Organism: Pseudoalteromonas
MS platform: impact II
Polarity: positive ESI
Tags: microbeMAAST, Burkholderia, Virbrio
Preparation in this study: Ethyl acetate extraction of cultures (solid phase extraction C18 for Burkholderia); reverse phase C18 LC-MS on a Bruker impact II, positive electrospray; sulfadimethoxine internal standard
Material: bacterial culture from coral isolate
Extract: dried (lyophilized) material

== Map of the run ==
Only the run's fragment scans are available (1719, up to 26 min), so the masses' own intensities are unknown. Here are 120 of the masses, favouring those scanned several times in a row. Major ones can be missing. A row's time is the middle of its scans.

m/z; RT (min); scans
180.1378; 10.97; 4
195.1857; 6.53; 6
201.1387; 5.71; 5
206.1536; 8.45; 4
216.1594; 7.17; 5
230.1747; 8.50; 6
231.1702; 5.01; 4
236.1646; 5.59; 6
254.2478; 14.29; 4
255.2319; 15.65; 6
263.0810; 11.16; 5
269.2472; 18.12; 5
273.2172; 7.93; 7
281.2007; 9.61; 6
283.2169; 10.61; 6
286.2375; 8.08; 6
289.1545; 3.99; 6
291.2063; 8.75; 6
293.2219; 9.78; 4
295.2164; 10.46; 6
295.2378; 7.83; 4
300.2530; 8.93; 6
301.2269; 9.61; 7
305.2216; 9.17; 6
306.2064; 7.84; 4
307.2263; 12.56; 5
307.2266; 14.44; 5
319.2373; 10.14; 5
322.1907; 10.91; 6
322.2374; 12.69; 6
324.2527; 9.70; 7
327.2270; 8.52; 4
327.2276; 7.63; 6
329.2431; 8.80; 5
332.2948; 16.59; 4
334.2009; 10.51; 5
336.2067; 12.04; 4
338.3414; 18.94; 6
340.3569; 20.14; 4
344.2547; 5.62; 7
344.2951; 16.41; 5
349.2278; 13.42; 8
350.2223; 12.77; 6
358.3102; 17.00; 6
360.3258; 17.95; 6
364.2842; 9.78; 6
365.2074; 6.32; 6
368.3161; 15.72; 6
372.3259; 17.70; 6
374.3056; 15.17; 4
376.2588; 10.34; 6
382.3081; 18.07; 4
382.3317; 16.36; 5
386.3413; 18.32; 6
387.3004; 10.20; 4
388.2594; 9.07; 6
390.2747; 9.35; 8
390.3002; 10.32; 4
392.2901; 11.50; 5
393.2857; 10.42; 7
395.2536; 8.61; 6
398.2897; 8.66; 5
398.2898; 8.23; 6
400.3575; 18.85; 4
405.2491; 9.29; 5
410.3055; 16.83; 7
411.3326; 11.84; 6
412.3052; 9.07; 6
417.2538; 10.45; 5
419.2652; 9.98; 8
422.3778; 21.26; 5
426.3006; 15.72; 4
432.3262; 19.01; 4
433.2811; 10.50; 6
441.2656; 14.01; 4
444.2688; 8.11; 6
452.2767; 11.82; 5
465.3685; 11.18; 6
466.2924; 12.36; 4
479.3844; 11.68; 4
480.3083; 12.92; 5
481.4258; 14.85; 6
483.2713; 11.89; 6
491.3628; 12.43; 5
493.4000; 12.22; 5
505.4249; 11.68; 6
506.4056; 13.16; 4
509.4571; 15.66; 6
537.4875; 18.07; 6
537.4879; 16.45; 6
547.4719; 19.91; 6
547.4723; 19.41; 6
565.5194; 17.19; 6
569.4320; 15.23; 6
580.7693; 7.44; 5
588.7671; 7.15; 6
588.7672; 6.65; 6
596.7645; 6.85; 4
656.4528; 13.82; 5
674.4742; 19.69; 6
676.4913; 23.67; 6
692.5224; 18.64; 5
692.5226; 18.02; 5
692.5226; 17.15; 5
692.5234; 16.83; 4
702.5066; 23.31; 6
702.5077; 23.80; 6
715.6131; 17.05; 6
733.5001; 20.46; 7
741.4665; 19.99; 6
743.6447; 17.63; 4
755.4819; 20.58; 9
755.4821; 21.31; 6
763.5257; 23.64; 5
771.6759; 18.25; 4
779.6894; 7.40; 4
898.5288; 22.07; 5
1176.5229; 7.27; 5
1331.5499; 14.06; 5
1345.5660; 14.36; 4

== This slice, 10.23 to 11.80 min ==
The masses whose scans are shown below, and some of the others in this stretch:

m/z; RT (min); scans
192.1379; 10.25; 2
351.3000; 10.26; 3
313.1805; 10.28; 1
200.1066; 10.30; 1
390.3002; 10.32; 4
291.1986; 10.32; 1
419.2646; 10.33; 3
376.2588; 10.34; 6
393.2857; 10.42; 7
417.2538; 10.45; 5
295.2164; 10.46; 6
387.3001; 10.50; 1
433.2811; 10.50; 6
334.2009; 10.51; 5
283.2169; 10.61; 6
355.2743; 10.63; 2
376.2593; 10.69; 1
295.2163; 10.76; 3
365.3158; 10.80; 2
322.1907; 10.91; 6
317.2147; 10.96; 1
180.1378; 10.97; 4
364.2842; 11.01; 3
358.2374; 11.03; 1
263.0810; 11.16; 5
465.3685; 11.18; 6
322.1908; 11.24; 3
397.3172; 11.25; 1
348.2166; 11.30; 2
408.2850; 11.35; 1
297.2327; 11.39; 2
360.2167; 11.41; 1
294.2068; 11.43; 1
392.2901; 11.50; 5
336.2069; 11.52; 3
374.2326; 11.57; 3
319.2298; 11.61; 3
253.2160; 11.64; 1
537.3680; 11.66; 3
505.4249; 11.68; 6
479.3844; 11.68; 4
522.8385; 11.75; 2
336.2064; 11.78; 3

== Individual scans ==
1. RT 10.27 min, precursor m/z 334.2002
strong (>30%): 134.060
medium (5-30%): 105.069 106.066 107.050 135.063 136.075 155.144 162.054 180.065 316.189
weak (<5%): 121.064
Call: [M+H]+ of C19H27NO4; best candidate, uncertain: Thalabetaotalic acid A, CCCCCCCCCC(=O)NC(=Cc1ccc(O)cc1)C(=O)O. Likely class: Carboxylic acids and derivatives.
Peaks:
  105.069 C8H9+
  106.066 C7H8N+
  107.050 C7H7O+
  121.064 C8H9O+
  134.060 C8H8NO+
  136.075 C8H10NO+
  155.144 C10H19O+
  162.054 C9H8NO2+
  180.065 C9H10NO3+
Candidates for C19H27NO4 [M+H]+, with the chance of each:
  Thalabetaotalic acid A, CCCCCCCCCC(=O)NC(=Cc1ccc(O)cc1)C(=O)O (60%)
  Thalabetaotalic acid B, CC(C)CCCCCCC(=O)NC(=Cc1ccc(O)cc1)C(=O)O (5%)
  something else (35%)

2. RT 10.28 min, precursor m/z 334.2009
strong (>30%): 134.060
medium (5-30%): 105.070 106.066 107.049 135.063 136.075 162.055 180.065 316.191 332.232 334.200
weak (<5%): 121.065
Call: [M+H]+ of C19H27NO4; best candidate, uncertain: Thalabetaotalic acid A, CCCCCCCCCC(=O)NC(=Cc1ccc(O)cc1)C(=O)O.
Peaks:
  105.070 C8H9+
  106.066 C7H8N+
  107.049 C7H7O+
  121.065 C8H9O+
  134.060 C8H8NO+
  136.075 C8H10NO+
  162.055 C9H8NO2+
  180.065 C9H10NO3+
  316.191 C19H26NO3+ (H2O lost)
  334.200 precursor
Candidates for C19H27NO4 [M+H]+, with the chance of each:
  Thalabetaotalic acid A, CCCCCCCCCC(=O)NC(=Cc1ccc(O)cc1)C(=O)O (61%)
  Thalabetaotalic acid B, CC(C)CCCCCCC(=O)NC(=Cc1ccc(O)cc1)C(=O)O (5%)
  something else (34%)

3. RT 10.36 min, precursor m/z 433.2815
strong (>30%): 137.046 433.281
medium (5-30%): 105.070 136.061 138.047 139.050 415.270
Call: Tentative composition C23H37N4O4+.
Peaks:
  105.070 C8H9+
  136.061 C4H10NO4+
  137.046 C5H5N4O+
  415.270 C23H35N4O3+ (H2O lost)
  433.281 precursor

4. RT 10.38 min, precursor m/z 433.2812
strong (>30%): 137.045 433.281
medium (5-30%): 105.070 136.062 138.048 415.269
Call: Tentative composition C23H37N4O4+.
Peaks:
  105.070 C8H9+
  137.045 C5H5N4O+
  415.269 C23H35N4O3+ (H2O lost)
  433.281 precursor

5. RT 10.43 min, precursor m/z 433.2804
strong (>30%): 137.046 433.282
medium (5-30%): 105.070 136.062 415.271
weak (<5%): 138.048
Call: Tentative composition C23H37N4O4+.
Peaks:
  105.070 C8H9+
  137.046 C5H5N4O+
  415.271 C23H35N4O3+ (H2O lost)
  433.282 precursor

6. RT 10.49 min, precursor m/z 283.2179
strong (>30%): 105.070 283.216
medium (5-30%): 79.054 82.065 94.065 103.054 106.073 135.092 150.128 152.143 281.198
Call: Tentative formulas, best first: C19H27N2+, score 0.53. The first would be C19H26N2 as [M+H]+. Assuming C19H27N2+: assigned ions: 152.143 C10H18N+, 150.128 C10H16N+, 135.092 C8H11N2+, 105.070 C8H9+, 103.054 C8H7+, 94.065 C6H8N+, 82.065 C5H8N+, 79.054 C6H7+. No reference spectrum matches.

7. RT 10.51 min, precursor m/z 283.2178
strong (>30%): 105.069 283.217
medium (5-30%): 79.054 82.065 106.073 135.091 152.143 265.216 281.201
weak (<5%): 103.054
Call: Tentative formulas, best first: C19H27N2+, score 0.59. The first would be C19H26N2 as [M+H]+. Assuming C19H27N2+: fragments: 152.143 C10H18N+, 135.091 C8H11N2+, 105.069 C8H9+, 103.054 C8H7+, 82.065 C5H8N+, 79.054 C6H7+. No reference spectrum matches.

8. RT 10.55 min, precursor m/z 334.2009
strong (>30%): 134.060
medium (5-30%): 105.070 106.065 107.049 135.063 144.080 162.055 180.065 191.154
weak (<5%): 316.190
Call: [M+H]+ of C19H27NO4; best candidate, uncertain: Thalabetaotalic acid A, CCCCCCCCCC(=O)NC(=Cc1ccc(O)cc1)C(=O)O. Likely class: Carboxylic acids and derivatives.
Peaks:
  105.070 C8H9+
  106.065 C7H8N+
  107.049 C7H7O+
  134.060 C8H8NO+
  144.080 C10H10N+
  162.055 C9H8NO2+
  180.065 C9H10NO3+
  316.190 C19H26NO3+ (H2O lost)
Candidates for C19H27NO4 [M+H]+, with the chance of each:
  Thalabetaotalic acid A, CCCCCCCCCC(=O)NC(=Cc1ccc(O)cc1)C(=O)O (60%)
  Thalabetaotalic acid B, CC(C)CCCCCCC(=O)NC(=Cc1ccc(O)cc1)C(=O)O (5%)
  something else (35%)

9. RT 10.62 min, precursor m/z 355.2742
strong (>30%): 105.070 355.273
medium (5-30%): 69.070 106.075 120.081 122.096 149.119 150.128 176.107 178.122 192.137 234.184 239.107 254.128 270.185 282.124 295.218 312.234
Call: C23H35N2O+; most likely C23H34N2O as [M+H]+. No structure assigned.
Peaks:
  69.070 C5H9+
  105.070 C8H9+
  120.081 C8H10N+
  122.096 C8H12N+
  149.119 C10H15N+•
  150.128 C10H16N+
  176.107 C11H14NO+
  178.122 C11H16NO+
  192.137 C12H18NO+
  234.184 C15H24NO+
  270.185 C18H24NO+ (C5H11N lost)
  295.218 C20H27N2+ (C3H8O lost)
  312.234 C21H30NO+ (C2H5N lost)
  355.273 precursor

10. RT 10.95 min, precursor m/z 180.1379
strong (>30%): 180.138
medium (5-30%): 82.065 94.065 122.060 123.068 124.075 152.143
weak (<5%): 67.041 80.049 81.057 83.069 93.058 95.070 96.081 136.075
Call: Composition C11H18NO+; not identified further.
Peaks:
  80.049 C5H6N+
  82.065 C5H8N+ (C6H10O lost)
  94.065 C6H8N+ (C5H10O lost)
  96.081 C6H10N+ (C5H8O lost)
  122.060 C7H8NO+ (C4H10 lost)
  123.068 C7H9NO+•
  124.075 C7H10NO+ (C4H8 lost)
  152.143 C10H18N+ (CO lost)
  180.138 precursor

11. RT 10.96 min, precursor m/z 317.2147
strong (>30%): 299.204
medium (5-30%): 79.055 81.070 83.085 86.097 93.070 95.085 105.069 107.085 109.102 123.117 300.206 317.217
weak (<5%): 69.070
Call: Level 4: C17H32O3S | [M+H]+.
Peaks:
  69.070 C5H9+
  79.055 C6H7+
  81.070 C6H9+
  83.085 C6H11+
  93.070 C7H9+
  95.085 C7H11+
  105.069 C8H9+
  107.085 C8H11+
  109.102 C8H13+
  123.117 C9H15+
  299.204 C17H31O2S+ (H2O lost)
  317.217 precursor

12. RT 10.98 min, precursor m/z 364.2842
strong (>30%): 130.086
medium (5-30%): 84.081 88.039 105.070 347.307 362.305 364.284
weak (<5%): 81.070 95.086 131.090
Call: Composition C22H38NO3+; not identified further.
Peaks:
  81.070 C6H9+
  84.081 C5H10N+
  88.039 C3H6NO2+
  95.086 C7H11+
  105.070 C8H9+
  130.086 C6H12NO2+
  364.284 precursor

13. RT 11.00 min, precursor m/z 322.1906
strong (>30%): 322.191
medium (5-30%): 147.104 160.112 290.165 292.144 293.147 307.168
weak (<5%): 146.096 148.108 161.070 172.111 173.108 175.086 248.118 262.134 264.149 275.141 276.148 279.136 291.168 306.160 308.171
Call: C20H23N3O, seen as [M+H]+. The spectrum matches Cycloprodigiosin, c1ccc(C2=NC(=Cc3[nH]c(C)c4c3C(C)CCC4)C(OC)=C2)[nH]1 (MSI level 2). Belongs to Pyrroles.
Peaks:
  146.096 C10H12N+
  147.104 C10H13N+•
  160.112 C11H14N+
  161.070 C9H9N2O+
  172.111 C12H14N+
  173.108 C11H13N2+
  175.086 C10H11N2O+ (piece *C=C1N=C(c2ccc[nH]2)C=C1OC)
  248.118 C16H14N3+ (C4H10O lost)
  262.134 C17H16N3+ (C3H8O lost)
  264.149 C17H18N3+ (C3H6O lost)
  275.141 C18H17N3+•
  276.148 C18H18N3+ (C2H6O lost)
  290.165 C19H20N3+ (CH4O lost)
  292.144 C18H18N3O+ (C2H6 lost)
  306.160 C19H20N3O+ (CH4 lost)
  307.168 C19H21N3O+•
  322.191 precursor

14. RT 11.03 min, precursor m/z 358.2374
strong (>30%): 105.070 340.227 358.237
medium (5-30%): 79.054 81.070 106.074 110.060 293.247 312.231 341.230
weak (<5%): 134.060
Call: C22H32NO3+; most likely C22H31NO3 as [M+H]+. No structure assigned.
Peaks:
  79.054 C6H7+
  81.070 C6H9+
  105.070 C8H9+
  110.060 C6H8NO+
  134.060 C8H8NO+
  312.231 C21H30NO+ (CH2O2 lost)
  340.227 C22H30NO2+ (H2O lost)
  358.237 precursor
Candidates for C22H31NO3 [M+H]+, with the chance of each:
  Songorine, C=C1C2CC3(C1O)C1CC4C5(C)CCC(O)C4(C1N(CC)C5)C3CC2=O (21%)
  C=C1C2CC3(C1O)C1CC4C5(C)CCC6OC5N(CC)C1C64C3CC2O (8%)
  something else (71%)

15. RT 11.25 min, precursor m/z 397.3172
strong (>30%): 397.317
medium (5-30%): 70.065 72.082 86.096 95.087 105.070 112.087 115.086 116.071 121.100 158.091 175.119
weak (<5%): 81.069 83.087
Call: C21H41N4O3+; most likely C21H40N4O3 as [M+H]+. No structure assigned. Likely class: Carboxylic acids and derivatives.
Peaks:
  70.065 C4H8N+
  81.069 C6H9+
  86.096 C5H12N+
  105.070 C8H9+
  112.087 C5H10N3+
  115.086 C5H11N2O+
  116.071 C5H10NO2+
  121.100 C9H13+
  158.091 C6H12N3O2+
  175.119 C6H15N4O2+
  397.317 precursor

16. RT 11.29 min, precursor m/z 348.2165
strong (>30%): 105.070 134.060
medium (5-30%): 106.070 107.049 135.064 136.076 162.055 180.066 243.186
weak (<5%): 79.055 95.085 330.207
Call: Tentatively CCCCCCCCCCC(=O)NC(=Cc1ccc(O)cc1)C(=O)O or a related isomer (C20H29NO4, [M+H]+).
Peaks:
  79.055 C6H7+
  95.085 C7H11+
  105.070 C8H9+
  107.049 C7H7O+
  134.060 C8H8NO+
  136.076 C8H10NO+
  162.055 C9H8NO2+
  180.066 C9H10NO3+
  330.207 C20H28NO3+ (H2O lost)

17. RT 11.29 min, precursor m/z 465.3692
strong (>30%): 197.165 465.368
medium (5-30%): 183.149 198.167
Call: Tentative formulas, best first: C27H49N2O4+, score 0.71. The first would be C27H48N2O4 as [M+H]+. Assuming C27H49N2O4+: assigned product ions: 197.165 C11H21N2O+, 183.149 C10H19N2O+. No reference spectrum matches.

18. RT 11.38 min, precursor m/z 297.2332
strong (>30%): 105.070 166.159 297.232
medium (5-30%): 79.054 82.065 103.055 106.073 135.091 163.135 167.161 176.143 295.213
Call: Composition C20H29N2+; not identified further.
Peaks:
  79.054 C6H7+
  82.065 C5H8N+
  103.055 C8H7+
  105.070 C8H9+
  135.091 C8H11N2+
  163.135 C11H17N+•
  166.159 C11H20N+
  176.143 C12H18N+
  297.232 precursor

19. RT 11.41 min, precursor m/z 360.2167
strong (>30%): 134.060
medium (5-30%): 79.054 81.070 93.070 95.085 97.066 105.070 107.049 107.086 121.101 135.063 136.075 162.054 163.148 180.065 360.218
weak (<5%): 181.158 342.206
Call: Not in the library, but it fragments like FA 12:1 amide of phenylalanine offset by +13.9793 = +O -H2. That gives C21H29NO4 ([M+H]+). The formula is firmer than the structure.
Peaks:
  79.054 C6H7+
  81.070 C6H9+
  93.070 C7H9+
  95.085 C7H11+
  97.066 C6H9O+
  107.049 C7H7O+
  107.086 C8H11+
  121.101 C9H13+
  134.060 C8H8NO+
  163.148 C12H19+
  180.065 C9H10NO3+
  181.158 C12H21O+
  360.218 precursor

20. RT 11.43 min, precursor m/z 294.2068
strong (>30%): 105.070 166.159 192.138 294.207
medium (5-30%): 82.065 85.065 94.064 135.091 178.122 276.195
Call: Composition C17H28NO3+; not identified further.
Peaks:
  82.065 C5H8N+
  85.065 C5H9O+
  94.064 C6H8N+
  105.070 C8H9+
  166.159 C11H20N+
  178.122 C11H16NO+
  192.138 C12H18NO+
  276.195 C17H26NO2+ (H2O lost)
  294.207 precursor

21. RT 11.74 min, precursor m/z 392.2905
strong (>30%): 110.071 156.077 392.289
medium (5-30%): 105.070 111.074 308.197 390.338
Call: C22H38N3O3+; most likely C22H37N3O3 as [M+H]+. No structure assigned. Likely class: Carboxylic acids and derivatives.
Peaks:
  105.070 C8H9+
  110.071 C5H8N3+
  156.077 C6H10N3O2+
  308.197 C16H26N3O3+ (C6H12 lost)
  392.289 precursor

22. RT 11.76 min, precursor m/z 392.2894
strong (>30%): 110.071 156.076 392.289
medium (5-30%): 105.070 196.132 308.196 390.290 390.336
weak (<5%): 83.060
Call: C22H38N3O3+; most likely C22H37N3O3 as [M+H]+. No structure assigned. Likely class: Carboxylic acids and derivatives.
Peaks:
  83.060 C4H7N2+
  105.070 C8H9+
  110.071 C5H8N3+
  156.076 C6H10N3O2+
  196.132 C11H18NO2+
  308.196 C16H26N3O3+ (C6H12 lost)
  392.289 precursor

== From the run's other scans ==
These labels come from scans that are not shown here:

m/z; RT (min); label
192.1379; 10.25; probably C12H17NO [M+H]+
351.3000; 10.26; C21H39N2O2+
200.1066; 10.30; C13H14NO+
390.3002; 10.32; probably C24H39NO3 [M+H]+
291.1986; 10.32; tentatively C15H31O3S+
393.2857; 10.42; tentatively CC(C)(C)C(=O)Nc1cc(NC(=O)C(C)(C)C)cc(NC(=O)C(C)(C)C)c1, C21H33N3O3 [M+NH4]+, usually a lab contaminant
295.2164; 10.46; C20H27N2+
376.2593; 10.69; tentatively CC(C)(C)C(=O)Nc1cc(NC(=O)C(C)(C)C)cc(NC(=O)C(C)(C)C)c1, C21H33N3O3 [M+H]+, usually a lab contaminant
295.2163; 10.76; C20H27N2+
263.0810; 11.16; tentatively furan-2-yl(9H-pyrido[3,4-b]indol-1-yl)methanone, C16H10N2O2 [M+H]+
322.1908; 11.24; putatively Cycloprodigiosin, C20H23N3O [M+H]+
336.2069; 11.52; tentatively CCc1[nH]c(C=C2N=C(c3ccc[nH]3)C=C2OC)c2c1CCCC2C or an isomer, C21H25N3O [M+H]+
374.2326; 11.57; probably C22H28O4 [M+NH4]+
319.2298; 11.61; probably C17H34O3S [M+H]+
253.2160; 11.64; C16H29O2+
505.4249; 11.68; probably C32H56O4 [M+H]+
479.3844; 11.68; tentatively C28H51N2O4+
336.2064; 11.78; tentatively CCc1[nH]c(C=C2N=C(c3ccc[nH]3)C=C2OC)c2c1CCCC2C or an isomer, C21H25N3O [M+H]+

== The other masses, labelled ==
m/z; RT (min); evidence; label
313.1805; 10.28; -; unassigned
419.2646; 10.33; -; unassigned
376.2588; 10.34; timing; probably [M+H]+ of the molecule that gives 393.2857 (C21H33N3O3), usually a lab contaminant
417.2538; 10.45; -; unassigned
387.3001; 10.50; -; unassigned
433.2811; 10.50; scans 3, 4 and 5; tentatively C23H37N4O4+
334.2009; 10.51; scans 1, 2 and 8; tentatively Thalabetaotalic acid A, C19H27NO4 [M+H]+
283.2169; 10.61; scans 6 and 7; unassigned
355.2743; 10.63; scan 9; probably C23H34N2O [M+H]+
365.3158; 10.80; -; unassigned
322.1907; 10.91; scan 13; putatively Cycloprodigiosin, C20H23N3O [M+H]+
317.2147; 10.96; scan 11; probably C17H32O3S [M+H]+
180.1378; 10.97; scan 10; C11H18NO+
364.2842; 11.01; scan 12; C22H38NO3+
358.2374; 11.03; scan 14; probably C22H31NO3 [M+H]+
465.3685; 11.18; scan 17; unassigned
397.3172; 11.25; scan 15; probably C21H40N4O3 [M+H]+
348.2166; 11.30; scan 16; tentatively CCCCCCCCCCC(=O)NC(=Cc1ccc(O)cc1)C(=O)O or an isomer, C20H29NO4 [M+H]+
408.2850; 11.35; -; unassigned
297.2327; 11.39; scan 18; C20H29N2+
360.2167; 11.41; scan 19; probably C21H29NO4 [M+H]+
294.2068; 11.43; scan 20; C17H28NO3+
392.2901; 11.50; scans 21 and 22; probably C22H37N3O3 [M+H]+
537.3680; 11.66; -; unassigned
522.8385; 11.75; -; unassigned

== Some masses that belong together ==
- At 10.42 min, 2 masses probably come from one molecule, tentatively CC(C)(C)C(=O)Nc1cc(NC(=O)C(C)(C)C)cc(NC(=O)C(C)(C)C)c1 (C21H33N3O3), usually a lab contaminant: 393.2857 [M+NH4]+ and 376.2588 [M+H]+.